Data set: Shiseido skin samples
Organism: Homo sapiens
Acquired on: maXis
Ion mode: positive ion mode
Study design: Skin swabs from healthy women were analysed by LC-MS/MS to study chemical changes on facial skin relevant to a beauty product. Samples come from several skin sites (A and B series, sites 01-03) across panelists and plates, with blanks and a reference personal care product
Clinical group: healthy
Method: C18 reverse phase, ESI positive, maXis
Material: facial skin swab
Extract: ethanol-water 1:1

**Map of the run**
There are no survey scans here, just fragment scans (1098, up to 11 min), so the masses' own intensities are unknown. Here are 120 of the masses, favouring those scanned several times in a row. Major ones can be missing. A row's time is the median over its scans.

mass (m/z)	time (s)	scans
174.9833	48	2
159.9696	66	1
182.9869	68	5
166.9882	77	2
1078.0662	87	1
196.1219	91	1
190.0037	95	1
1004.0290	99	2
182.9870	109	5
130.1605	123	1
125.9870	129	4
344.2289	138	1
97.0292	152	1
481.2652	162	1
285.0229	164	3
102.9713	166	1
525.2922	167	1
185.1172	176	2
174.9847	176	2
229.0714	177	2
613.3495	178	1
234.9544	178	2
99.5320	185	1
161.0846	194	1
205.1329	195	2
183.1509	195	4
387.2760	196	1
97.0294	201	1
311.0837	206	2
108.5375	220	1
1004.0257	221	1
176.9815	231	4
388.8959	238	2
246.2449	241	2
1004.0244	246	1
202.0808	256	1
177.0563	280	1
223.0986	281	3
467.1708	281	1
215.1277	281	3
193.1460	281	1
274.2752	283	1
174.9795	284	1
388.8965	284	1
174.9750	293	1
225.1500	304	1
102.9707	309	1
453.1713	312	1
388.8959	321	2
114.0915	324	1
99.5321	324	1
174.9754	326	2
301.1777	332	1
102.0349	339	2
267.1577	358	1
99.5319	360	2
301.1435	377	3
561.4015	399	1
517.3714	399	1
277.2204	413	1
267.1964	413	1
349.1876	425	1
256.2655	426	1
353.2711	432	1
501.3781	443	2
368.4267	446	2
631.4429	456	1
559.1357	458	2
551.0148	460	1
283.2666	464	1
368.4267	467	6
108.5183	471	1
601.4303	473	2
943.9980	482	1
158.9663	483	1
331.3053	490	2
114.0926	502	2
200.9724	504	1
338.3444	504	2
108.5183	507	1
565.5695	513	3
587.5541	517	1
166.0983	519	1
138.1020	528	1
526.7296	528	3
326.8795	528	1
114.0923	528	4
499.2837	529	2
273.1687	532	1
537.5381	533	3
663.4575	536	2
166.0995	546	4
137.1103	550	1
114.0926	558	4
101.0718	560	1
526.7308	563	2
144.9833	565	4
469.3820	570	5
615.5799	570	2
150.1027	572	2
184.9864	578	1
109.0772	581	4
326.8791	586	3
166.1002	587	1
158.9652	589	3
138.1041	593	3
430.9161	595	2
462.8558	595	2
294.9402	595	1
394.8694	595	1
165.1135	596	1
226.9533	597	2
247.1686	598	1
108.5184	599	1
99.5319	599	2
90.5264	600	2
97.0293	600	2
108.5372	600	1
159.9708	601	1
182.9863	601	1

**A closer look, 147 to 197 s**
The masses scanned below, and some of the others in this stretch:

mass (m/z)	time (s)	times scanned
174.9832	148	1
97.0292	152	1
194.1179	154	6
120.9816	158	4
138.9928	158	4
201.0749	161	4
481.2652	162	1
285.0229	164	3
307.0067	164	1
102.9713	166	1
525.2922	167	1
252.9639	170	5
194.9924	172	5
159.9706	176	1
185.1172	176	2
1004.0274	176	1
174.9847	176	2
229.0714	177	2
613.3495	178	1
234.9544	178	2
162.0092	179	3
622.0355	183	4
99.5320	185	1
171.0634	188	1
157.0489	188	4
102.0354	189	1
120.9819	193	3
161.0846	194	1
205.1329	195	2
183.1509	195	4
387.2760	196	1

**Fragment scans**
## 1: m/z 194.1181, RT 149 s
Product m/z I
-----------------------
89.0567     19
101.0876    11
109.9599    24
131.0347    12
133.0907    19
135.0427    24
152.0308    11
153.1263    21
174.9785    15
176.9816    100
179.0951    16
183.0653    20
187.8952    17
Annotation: Reads as inorganic or metal-containing ion. This scan alone may not settle the call.

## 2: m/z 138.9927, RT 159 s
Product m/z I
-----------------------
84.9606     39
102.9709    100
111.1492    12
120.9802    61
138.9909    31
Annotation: Likely calcium adduct ion: CaCH7O5+.

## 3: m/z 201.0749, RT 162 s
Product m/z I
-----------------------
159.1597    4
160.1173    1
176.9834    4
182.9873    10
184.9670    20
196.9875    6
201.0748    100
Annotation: Reads as inorganic or metal-containing ion. This scan alone may not settle the call.

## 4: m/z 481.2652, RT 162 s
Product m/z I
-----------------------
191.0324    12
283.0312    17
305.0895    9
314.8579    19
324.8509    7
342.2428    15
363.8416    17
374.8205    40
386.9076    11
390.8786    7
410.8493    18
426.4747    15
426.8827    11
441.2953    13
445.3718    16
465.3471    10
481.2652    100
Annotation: The ion is C20H42NaO11+. Another ion of the same compound would help confirm this. Much of the strong signal is not assigned to this ion.

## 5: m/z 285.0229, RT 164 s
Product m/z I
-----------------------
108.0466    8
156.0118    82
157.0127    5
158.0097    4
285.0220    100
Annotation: Likely Sulfachloropyridazine, Nc1ccc(S(=O)(=O)Nc2ccc(Cl)nn2)cc1 (C10H9ClN4O2S, [M+H]+).
Annotated peaks:
- 285.0220 precursor
- 156.0118 C6H6NO2S+ from *S(=O)(=O)c1ccc(N)cc1
Chance of each structure for C10H9ClN4O2S [M+H]+:
- Sulfachloropyridazine, Nc1ccc(S(=O)(=O)Nc2ccc(Cl)nn2)cc1, p=88%
- Sulfaclozine, Nc1ccc(S(=O)(=O)Nc2cncc(Cl)n2)cc1, p=4%
- something else, p=8%

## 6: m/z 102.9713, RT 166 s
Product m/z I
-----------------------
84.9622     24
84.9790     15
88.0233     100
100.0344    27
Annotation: Reads as inorganic or metal-containing ion. This scan alone may not settle the call.

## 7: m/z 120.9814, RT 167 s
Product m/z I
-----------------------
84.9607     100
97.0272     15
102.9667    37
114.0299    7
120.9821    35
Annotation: Reads as inorganic or metal-containing ion. This scan alone may not settle the call.

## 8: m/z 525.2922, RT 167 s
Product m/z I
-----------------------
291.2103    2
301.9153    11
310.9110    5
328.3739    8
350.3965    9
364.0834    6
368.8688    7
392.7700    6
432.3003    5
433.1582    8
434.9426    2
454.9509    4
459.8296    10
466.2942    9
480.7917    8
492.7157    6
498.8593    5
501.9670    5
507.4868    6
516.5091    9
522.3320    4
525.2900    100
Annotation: The ion is C22H46NaO12+. Another ion of the same compound would help confirm this.

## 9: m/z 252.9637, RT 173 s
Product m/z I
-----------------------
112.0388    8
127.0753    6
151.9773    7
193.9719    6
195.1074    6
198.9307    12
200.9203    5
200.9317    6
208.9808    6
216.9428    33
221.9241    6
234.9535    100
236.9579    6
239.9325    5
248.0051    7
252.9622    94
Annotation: Reads as inorganic or metal-containing ion.

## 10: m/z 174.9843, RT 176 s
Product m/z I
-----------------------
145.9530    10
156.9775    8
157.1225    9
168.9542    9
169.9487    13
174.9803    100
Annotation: Reads as inorganic or metal-containing ion. This scan alone may not settle the call.

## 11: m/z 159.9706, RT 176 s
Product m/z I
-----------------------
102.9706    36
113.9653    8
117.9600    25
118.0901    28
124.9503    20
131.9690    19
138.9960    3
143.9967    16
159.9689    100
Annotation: Neutral losses: C2H2O to 117.9600, CH2O2 to 113.9653.

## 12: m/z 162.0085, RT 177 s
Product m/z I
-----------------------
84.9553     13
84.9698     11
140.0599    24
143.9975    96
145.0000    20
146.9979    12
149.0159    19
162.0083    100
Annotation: Reads as inorganic or metal-containing ion. This scan alone may not settle the call.

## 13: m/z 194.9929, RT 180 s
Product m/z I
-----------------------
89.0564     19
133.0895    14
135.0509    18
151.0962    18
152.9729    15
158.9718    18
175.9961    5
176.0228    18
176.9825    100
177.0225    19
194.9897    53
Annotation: Reads as inorganic or metal-containing ion. This scan alone may not settle the call.

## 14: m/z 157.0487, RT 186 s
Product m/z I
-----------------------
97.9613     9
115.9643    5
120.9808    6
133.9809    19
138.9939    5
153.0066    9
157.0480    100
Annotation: Tentative composition C7H9O4+. Another ion of the same compound would help confirm this.

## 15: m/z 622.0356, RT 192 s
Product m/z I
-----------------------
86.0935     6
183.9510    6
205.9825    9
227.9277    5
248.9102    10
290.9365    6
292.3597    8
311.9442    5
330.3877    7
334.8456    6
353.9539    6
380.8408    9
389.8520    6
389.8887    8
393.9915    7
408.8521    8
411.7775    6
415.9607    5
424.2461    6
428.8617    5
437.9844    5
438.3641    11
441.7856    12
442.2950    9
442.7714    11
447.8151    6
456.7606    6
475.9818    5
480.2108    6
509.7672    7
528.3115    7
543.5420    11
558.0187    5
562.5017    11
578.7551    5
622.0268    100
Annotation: Neutral losses: CH2O2 + H2O to 558.0187, C6H10O4 to 475.9818.

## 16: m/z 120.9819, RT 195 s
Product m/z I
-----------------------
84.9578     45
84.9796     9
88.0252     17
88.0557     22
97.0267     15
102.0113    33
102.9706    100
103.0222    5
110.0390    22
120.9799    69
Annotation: Reads as inorganic or metal-containing ion.

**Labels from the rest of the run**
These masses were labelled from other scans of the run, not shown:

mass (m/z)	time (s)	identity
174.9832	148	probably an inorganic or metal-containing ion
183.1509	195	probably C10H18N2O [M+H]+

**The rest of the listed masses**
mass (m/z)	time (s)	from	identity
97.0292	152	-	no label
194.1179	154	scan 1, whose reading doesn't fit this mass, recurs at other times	no label (perhaps background, or a peak's tail)
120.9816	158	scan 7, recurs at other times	probably an inorganic or metal-containing ion (perhaps background, or a peak's tail)
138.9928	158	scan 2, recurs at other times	probably a calcium adduct ion (perhaps background, or a peak's tail)
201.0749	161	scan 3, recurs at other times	probably an inorganic or metal-containing ion (perhaps background, or a peak's tail)
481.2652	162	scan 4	probably C20H42NaO11+ (the spectrum may be mixed)
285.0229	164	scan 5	likely Sulfachloropyridazine, C10H9ClN4O2S [M+H]+, often an added standard
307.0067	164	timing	probably [M+Na]+ of the molecule that gives 285.0229 (likely Sulfachloropyridazine), often an added standard
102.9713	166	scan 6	probably an inorganic or metal-containing ion
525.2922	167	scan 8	probably C22H46NaO12+
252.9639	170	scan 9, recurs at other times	probably an inorganic or metal-containing ion (perhaps background, or a peak's tail)
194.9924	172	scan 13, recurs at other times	probably an inorganic or metal-containing ion (perhaps background, or a peak's tail)
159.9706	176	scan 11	no label
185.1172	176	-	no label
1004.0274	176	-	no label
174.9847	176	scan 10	probably an inorganic or metal-containing ion
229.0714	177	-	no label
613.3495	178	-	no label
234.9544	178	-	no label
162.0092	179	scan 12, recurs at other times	probably an inorganic or metal-containing ion (perhaps background, or a peak's tail)
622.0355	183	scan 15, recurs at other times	no label (perhaps background, or a peak's tail)
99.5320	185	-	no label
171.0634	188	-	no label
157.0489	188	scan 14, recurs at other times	tentatively C7H9O4+ (perhaps background, or a peak's tail)
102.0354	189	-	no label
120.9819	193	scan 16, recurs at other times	probably an inorganic or metal-containing ion (perhaps background, or a peak's tail)
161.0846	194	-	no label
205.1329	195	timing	probably [M+Na]+ of the molecule that gives 183.1509 (C10H18N2O)
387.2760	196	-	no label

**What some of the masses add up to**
- At 164 s, 2 masses probably come from one molecule, likely Sulfachloropyridazine (C10H9ClN4O2S), often an added standard: 285.0229 [M+H]+ and 307.0067 [M+Na]+.
- At 195 s, 2 masses probably come from one molecule, C10H18N2O: 183.1509 [M+H]+ and 205.1329 [M+Na]+.